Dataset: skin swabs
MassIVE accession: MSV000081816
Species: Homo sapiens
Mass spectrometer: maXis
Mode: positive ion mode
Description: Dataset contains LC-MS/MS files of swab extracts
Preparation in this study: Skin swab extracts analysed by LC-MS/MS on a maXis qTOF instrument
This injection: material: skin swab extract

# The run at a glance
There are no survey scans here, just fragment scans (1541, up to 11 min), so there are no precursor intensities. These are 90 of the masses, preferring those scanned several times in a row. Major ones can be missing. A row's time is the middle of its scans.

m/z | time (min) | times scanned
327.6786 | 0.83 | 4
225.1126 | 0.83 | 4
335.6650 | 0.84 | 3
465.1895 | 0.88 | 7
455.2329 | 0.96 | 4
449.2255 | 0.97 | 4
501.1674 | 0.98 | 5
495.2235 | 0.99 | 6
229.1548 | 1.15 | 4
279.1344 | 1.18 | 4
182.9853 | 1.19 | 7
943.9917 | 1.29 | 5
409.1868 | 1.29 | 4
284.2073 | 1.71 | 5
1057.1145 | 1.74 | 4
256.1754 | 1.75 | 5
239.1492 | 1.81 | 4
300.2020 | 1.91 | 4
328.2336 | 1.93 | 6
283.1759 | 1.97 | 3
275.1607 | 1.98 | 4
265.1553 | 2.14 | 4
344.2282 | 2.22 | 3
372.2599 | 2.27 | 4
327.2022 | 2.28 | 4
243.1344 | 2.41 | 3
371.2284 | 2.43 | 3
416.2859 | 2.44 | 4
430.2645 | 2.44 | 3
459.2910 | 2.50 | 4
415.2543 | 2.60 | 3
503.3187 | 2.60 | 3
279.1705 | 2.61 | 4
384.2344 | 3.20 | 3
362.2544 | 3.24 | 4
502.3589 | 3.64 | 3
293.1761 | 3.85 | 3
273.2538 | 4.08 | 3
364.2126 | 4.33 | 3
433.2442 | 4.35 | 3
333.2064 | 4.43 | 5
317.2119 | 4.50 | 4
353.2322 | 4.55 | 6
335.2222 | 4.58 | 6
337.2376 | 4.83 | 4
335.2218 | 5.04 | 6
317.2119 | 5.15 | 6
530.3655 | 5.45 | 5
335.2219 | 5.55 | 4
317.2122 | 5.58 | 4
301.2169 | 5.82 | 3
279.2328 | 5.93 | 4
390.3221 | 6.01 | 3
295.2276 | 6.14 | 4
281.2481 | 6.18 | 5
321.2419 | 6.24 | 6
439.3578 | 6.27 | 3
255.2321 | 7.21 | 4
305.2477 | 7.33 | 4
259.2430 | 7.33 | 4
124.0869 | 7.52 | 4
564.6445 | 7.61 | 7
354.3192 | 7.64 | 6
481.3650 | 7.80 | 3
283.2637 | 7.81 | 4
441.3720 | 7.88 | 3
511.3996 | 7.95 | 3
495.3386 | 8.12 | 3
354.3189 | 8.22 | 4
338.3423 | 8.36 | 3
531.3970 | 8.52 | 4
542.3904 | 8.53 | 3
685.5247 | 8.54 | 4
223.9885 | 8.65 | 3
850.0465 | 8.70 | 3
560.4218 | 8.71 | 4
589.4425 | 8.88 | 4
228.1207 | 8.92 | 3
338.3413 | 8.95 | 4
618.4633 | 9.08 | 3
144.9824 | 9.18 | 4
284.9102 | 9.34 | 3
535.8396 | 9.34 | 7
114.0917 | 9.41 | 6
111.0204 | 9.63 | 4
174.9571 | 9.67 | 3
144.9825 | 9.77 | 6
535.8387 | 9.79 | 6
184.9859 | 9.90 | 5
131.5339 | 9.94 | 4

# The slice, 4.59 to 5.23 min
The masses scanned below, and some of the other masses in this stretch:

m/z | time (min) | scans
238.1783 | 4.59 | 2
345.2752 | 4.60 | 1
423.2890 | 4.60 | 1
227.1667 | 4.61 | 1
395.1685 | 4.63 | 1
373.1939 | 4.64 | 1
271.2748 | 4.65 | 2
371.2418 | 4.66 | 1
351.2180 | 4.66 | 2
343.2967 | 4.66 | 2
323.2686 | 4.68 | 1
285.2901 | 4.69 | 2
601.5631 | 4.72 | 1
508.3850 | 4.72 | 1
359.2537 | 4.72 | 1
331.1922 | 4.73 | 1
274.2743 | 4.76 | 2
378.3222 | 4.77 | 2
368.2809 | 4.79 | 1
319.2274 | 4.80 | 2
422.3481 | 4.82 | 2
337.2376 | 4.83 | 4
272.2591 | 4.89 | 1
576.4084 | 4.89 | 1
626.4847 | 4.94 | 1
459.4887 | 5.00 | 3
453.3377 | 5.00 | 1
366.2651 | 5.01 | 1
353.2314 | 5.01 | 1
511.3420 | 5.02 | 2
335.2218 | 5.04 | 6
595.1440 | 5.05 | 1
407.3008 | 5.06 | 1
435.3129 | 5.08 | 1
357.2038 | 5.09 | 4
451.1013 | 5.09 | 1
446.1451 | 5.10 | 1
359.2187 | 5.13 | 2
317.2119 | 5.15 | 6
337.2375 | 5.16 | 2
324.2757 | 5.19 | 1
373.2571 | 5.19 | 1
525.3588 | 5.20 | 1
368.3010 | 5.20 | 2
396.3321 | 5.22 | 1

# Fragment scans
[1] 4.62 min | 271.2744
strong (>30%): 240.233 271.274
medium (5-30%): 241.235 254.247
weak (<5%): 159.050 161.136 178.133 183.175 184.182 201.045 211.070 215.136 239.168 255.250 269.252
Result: Ion C16H35N2O+, likely [M+H]+ of C16H34N2O; structure open.
Peak formulas, by exact mass: 240.233 C15H30NO+ (CH5N lost) | 254.247 C16H32NO+ (NH3 lost) | 271.274 C16H35N2O+ precursor

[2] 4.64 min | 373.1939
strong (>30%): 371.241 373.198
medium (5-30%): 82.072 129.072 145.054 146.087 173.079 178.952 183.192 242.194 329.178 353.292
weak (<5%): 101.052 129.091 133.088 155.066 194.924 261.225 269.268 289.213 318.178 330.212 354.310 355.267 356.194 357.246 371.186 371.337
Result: Composition C20H30NaO5+; not identified further. Another ion of the same compound would help confirm this. Much of the strong signal is not assigned to this ion.

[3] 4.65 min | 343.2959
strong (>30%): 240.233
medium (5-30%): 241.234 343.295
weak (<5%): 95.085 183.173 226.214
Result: Composition C19H39N2O3+; not identified further. Class: Carboxylic acids and derivatives.
Peak formulas, by exact mass: 240.233 C15H30NO+ | 343.295 C19H39N2O3+ precursor

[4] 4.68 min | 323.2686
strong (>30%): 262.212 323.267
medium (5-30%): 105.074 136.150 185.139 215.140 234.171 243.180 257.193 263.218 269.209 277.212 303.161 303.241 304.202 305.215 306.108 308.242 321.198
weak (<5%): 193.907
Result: Composition C17H36N2NaO2+; not identified further. Another ion of the same compound would help confirm this.

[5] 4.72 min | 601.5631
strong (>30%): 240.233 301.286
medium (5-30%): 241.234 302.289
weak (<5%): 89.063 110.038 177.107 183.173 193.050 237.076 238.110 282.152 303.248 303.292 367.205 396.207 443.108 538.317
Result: Composition C34H73N4O4+; not identified further.
Peak formulas, by exact mass: 240.233 C15H30NO+ | 301.286 C17H37N2O2+

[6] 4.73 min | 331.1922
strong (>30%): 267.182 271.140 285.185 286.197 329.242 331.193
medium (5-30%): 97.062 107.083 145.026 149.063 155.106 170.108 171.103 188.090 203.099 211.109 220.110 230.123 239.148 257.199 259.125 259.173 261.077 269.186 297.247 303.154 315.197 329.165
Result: Ion formula probably C20H27O4+. This scan alone may not settle the call. Much of the strong signal is not assigned to this ion.

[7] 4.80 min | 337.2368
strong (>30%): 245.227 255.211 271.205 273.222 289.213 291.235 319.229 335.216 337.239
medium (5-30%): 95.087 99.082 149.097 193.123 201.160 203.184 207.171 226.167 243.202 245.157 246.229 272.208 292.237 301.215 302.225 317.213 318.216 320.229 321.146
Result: Composition C20H33O4+; not identified further.
Peak formulas, by exact mass: 95.087 C7H11+ | 99.082 C6H11O+ | 149.097 C10H13O+ | 193.123 C12H17O2+ | 245.227 C18H29+ (C2H4O4 lost) | 255.211 C19H27+ | 271.205 C19H27O+ | 273.222 C19H29O+ (CH2O2 + H2O lost) | 289.213 C19H29O2+ (CH4O2 lost) | 291.235 C19H31O2+ (CH2O2 lost) | 301.215 C20H29O2+ (2 H2O lost) | 319.229 C20H31O3+ (H2O lost) | 337.239 C20H33O4+ precursor

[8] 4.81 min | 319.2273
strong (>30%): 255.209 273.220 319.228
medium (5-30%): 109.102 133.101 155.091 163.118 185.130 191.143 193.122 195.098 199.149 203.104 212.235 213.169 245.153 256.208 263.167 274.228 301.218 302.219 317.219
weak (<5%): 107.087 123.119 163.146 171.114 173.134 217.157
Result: Composition C20H31O3+; not identified further.
Peak formulas, by exact mass: 107.087 C8H11+ | 109.102 C8H13+ | 133.101 C10H13+ | 173.134 C13H17+ | 191.143 C13H19O+ | 193.122 C12H17O2+ | 199.149 C15H19+ | 217.157 C15H21O+ | 245.153 C16H21O2+ (C4H10O lost) | 255.209 C19H27+ (CH2O2 + H2O lost) | 263.167 C16H23O3+ (C4H8 lost) | 273.220 C19H29O+ (CH2O2 lost) | 301.218 C20H29O2+ (H2O lost) | 319.228 C20H31O3+ precursor

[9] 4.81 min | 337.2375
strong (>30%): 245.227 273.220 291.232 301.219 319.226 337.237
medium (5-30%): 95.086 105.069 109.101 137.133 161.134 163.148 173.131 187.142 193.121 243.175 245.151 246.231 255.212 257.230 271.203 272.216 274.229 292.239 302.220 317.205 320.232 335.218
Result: Ion C20H33O4+, likely [M+H]+ of C20H32O4; structure open.
Peak formulas, by exact mass: 95.086 C7H11+ | 105.069 C8H9+ | 109.101 C8H13+ | 137.133 C10H17+ | 161.134 C12H17+ | 163.148 C12H19+ | 173.131 C13H17+ | 193.121 C12H17O2+ | 243.175 C17H23O+ | 245.227 C18H29+ (C2H4O4 lost) | 255.212 C19H27+ | 271.203 C19H27O+ | 273.220 C19H29O+ (CH2O2 + H2O lost) | 291.232 C19H31O2+ (CH2O2 lost) | 301.219 C20H29O2+ (2 H2O lost) | 319.226 C20H31O3+ (H2O lost) | 337.237 C20H33O4+ precursor

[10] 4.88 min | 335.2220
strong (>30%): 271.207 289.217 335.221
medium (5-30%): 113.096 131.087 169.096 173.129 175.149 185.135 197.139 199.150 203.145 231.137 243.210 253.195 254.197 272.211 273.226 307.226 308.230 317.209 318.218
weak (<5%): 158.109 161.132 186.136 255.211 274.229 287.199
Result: Ion C20H31O4+, likely [M+H]+ of C20H30O4; structure open.
Candidates for C20H30O4 [M+H]+, with the chance of each: CC(C)C12CCC3(CCC4C(C)(C(=O)O)CCCC4(C)C3=O)C1O2 (0.06) | CC(C)C(=O)CCC1C(C=O)=CCC2C(C)(C(=O)O)CCCC12C (0.04) | not listed (0.90)
Peak formulas, by exact mass: 113.096 C7H13O+ | 131.087 C10H11+ | 161.132 C12H17+ | 175.149 C13H19+ | 199.150 C15H19+ | 203.145 C14H19O+ | 231.137 C15H19O2+ | 243.210 C18H27+ (C2H4O4 lost) | 253.195 C19H25+ | 255.211 C19H27+ (CH4O4 lost) | 271.207 C19H27O+ (CH2O2 + H2O lost) | 287.199 C19H27O2+ (CH4O2 lost) | 289.217 C19H29O2+ (CH2O2 lost) | 307.226 C19H31O3+ (CO lost) | 317.209 C20H29O3+ (H2O lost) | 335.221 C20H31O4+ precursor

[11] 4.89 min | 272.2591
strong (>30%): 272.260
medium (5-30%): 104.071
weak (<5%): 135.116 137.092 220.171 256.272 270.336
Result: Ion C16H34NO2+, likely [M+H]+ of C16H33NO2; structure open.
Candidates for C16H33NO2 [M+H]+, with the chance of each: 2-(Dodecyldimethylammonio)acetate, CCCCCCCCCCCC[N+](C)(C)CC(=O)[O-] (0.49) | not listed (0.51)
Peak formulas, by exact mass: 104.071 C4H10NO2+ | 135.116 C10H15+ | 272.260 C16H34NO2+ precursor

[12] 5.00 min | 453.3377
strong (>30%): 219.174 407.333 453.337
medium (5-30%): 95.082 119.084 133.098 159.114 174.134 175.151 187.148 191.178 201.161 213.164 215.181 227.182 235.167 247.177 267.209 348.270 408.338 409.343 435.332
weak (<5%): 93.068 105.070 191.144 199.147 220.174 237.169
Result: Composition C30H45O3+; not identified further.
Peak formulas, by exact mass: 93.068 C7H9+ | 105.070 C8H9+ | 119.084 C9H11+ | 187.148 C14H19+ | 191.144 C13H19O+ | 191.178 C14H23+ | 199.147 C15H19+ | 213.164 C16H21+ | 215.181 C16H23+ | 219.174 C15H23O+ | 227.182 C17H23+ | 235.167 C15H23O2+ | 267.209 C20H27+ | 407.333 C29H43O+ (CH2O2 lost) | 453.337 C30H45O3+ precursor

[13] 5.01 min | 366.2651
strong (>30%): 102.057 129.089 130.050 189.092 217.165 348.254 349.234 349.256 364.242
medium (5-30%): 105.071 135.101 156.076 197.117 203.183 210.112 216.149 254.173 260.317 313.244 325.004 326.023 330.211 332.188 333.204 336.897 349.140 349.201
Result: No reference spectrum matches. No formula scored well. Neutral losses: H2O to 348.254. By mass alone: 135.101 C6H15O3+, 102.057 C4H8NO2+.

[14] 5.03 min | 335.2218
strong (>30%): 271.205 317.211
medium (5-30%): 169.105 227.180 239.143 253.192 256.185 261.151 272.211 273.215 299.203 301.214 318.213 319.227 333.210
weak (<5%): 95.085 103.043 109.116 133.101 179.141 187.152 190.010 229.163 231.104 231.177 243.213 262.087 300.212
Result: Ion C20H31O4+, likely [M+H]+ of C20H30O4; structure open.
Peak formulas, by exact mass: 95.085 C7H11+ | 179.141 C12H19O+ | 227.180 C17H23+ | 239.143 C17H19O+ | 243.213 C18H27+ (C2H4O4 lost) | 261.151 C16H21O3+ (C4H10O lost) | 271.205 C19H27O+ (CH2O2 + H2O lost) | 299.203 C20H27O2+ (2 H2O lost) | 317.211 C20H29O3+ (H2O lost)

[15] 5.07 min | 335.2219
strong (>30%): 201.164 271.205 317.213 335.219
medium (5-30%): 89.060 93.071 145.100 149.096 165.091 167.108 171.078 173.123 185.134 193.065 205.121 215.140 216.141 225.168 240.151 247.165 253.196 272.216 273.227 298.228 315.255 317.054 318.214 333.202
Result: Composition C20H31O4+; not identified further.
Peak formulas, by exact mass: 93.071 C7H9+ | 145.100 C11H13+ | 149.096 C10H13O+ | 165.091 C10H13O2+ | 167.108 C10H15O2+ | 185.134 C14H17+ | 201.164 C15H21+ | 205.121 C13H17O2+ | 253.196 C19H25+ | 271.205 C19H27O+ (CH2O2 + H2O lost) | 317.213 C20H29O3+ (H2O lost) | 335.219 C20H31O4+ precursor

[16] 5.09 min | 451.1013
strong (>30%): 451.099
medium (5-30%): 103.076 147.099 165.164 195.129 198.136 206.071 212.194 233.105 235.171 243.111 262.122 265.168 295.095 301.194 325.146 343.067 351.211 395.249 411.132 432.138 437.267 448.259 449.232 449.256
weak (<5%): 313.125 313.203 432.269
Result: Composition C22H20NaO9+; not identified further. Another ion of the same compound would help confirm this.

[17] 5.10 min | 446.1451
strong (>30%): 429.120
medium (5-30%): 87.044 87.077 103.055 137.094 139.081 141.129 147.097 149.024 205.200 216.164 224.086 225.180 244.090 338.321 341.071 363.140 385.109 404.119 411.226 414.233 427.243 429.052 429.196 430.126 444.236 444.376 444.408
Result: Ion formula probably C22H24NO9+. This scan alone may not settle the call.

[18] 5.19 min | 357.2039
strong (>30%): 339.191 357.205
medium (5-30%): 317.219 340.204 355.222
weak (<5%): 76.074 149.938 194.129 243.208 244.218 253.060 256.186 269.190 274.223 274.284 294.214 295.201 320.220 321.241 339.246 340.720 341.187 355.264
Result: This mass peaks at the same time as that of scan 10, and the two masses fit one molecule, C20H30O4, as [M+H]+ there and [M+Na]+ here. That would make the ion C20H30NaO4+.
Peak formulas, by exact mass: 339.191 C20H28NaO3+ (H2O lost) | 357.205 C20H30NaO4+ precursor

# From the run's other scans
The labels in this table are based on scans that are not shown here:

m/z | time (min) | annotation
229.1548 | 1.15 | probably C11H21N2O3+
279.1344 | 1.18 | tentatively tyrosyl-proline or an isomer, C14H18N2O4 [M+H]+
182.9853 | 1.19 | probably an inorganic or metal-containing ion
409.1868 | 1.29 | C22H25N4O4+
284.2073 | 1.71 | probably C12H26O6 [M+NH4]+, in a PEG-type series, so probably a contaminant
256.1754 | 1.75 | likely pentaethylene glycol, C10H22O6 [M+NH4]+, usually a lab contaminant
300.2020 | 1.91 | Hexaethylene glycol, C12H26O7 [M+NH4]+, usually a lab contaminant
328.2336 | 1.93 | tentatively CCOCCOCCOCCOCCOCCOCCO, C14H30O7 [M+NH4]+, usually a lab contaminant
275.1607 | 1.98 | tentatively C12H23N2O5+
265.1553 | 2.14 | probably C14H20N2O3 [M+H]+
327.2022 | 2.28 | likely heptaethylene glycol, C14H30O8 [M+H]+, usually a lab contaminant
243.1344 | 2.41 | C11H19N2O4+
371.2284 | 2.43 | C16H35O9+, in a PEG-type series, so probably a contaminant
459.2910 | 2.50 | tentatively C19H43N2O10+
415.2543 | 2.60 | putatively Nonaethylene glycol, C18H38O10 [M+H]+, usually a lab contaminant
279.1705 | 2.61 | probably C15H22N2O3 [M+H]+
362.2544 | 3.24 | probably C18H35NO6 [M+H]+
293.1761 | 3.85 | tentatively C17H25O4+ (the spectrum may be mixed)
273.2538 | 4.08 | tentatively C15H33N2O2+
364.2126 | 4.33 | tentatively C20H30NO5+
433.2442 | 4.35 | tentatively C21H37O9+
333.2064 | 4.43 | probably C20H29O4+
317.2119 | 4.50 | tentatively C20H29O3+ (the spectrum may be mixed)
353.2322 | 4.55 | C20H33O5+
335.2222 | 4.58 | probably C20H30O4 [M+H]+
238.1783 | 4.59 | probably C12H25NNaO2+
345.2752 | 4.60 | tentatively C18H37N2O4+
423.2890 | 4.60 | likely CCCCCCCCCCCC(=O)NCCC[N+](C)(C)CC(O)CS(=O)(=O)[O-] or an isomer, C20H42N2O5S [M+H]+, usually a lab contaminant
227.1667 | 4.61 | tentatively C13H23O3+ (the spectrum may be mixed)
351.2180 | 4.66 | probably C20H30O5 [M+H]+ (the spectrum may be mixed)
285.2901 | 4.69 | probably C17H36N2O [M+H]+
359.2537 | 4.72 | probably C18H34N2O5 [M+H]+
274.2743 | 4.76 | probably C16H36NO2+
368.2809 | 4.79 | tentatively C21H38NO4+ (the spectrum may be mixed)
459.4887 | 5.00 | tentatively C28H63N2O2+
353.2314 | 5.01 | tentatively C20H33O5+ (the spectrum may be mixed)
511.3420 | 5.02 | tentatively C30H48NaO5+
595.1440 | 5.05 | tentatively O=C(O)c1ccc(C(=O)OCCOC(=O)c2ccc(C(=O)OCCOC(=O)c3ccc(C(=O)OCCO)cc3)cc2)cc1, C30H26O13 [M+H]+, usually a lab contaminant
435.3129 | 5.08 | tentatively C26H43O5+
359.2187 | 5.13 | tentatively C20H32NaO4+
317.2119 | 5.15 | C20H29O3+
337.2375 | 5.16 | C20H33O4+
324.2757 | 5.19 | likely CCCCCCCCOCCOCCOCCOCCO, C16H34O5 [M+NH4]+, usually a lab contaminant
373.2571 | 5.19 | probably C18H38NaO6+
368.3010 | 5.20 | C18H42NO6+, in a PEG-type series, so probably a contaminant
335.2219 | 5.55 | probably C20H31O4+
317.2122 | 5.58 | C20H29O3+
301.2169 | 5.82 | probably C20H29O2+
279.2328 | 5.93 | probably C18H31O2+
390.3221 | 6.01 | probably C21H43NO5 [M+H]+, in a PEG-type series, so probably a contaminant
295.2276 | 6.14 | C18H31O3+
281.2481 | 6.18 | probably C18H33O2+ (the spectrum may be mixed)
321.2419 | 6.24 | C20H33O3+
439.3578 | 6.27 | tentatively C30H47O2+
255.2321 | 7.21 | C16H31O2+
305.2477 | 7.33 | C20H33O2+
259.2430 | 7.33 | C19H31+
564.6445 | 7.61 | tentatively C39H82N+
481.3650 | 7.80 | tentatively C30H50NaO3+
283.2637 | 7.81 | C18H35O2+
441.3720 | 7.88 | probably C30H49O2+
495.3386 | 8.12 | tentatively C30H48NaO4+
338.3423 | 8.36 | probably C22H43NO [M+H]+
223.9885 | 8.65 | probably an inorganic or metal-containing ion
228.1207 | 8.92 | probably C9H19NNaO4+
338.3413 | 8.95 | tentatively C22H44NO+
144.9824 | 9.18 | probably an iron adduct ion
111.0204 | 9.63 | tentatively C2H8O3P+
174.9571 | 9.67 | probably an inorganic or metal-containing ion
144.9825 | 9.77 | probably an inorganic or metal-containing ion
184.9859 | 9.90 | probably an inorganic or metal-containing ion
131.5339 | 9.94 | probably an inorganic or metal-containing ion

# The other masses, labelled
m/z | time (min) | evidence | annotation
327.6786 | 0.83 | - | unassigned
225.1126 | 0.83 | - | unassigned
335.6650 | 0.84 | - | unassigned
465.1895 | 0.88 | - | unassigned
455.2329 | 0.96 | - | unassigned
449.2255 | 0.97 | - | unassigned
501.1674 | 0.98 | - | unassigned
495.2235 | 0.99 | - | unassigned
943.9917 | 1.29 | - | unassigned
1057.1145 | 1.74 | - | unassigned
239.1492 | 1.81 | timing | probably [M+H]+ of the molecule that gives 256.1754 (likely pentaethylene glycol), usually a lab contaminant
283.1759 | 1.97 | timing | probably [M+H]+ of the molecule that gives 300.2020 (Hexaethylene glycol), usually a lab contaminant
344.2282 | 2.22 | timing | probably [M+NH4]+ of the molecule that gives 327.2022 (likely heptaethylene glycol), usually a lab contaminant
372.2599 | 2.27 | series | probably a PEG-type polymer or detergent, one of a series 44.026 Da apart in neutral mass
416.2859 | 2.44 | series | probably a PEG-type polymer or detergent, one of a series 44.026 Da apart in neutral mass
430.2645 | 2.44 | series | probably a PEG-type polymer or detergent, one of a series 44.026 Da apart in neutral mass
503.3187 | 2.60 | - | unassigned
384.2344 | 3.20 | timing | probably [M+Na]+ of the molecule that gives 362.2544 (C18H35NO6)
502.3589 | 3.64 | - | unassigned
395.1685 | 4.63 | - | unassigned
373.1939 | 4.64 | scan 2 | probably C20H30NaO5+ (the spectrum may be mixed)
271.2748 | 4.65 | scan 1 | probably C16H34N2O [M+H]+
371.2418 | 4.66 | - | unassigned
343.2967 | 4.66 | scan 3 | C19H39N2O3+
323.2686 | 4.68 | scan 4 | probably C17H36N2NaO2+
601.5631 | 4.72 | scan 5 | C34H73N4O4+
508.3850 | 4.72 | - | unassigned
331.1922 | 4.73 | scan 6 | tentatively C20H27O4+ (the spectrum may be mixed)
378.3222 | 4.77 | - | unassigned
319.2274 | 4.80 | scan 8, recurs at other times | C20H31O3+ (perhaps background, or a peak's tail)
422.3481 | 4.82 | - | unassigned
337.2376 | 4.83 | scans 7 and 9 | probably C20H32O4 [M+H]+
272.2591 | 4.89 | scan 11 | probably C16H33NO2 [M+H]+
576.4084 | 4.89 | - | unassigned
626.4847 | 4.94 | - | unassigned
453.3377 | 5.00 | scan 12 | C30H45O3+
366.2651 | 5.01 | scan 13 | unassigned
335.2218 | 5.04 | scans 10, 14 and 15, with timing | probably [M+H]+ of the molecule that gives 357.2038 (C20H30O4)
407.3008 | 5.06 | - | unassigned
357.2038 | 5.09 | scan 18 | probably C20H30O4 [M+Na]+
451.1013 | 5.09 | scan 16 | probably C22H20NaO9+
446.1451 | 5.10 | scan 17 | tentatively C22H24NO9+
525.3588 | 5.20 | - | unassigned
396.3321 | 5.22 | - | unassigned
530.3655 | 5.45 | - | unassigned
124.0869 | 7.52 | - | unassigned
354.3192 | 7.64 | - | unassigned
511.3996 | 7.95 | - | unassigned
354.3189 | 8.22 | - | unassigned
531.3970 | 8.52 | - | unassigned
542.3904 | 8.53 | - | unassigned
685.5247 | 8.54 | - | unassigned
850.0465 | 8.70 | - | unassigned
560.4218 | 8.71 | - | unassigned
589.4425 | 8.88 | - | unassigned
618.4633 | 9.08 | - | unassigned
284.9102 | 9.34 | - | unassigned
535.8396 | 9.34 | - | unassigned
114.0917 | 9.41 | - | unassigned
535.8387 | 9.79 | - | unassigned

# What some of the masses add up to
- At 1.75 min, 2 masses probably come from one molecule, likely pentaethylene glycol (C10H22O6), usually a lab contaminant: 256.1754 [M+NH4]+ and 239.1492 [M+H]+.
- At 1.91 min, 2 masses probably come from one molecule, Hexaethylene glycol (C12H26O7), usually a lab contaminant: 300.2020 [M+NH4]+ and 283.1759 [M+H]+.
- At 2.28 min, 2 masses probably come from one molecule, likely heptaethylene glycol (C14H30O8), usually a lab contaminant: 327.2022 [M+H]+ and 344.2282 [M+NH4]+.
- At 3.24 min, 2 masses probably come from one molecule, C18H35NO6: 362.2544 [M+H]+ and 384.2344 [M+Na]+.
- At 5.09 min, 2 masses probably come from one molecule, C20H30O4: 357.2038 [M+Na]+ and 335.2218 [M+H]+.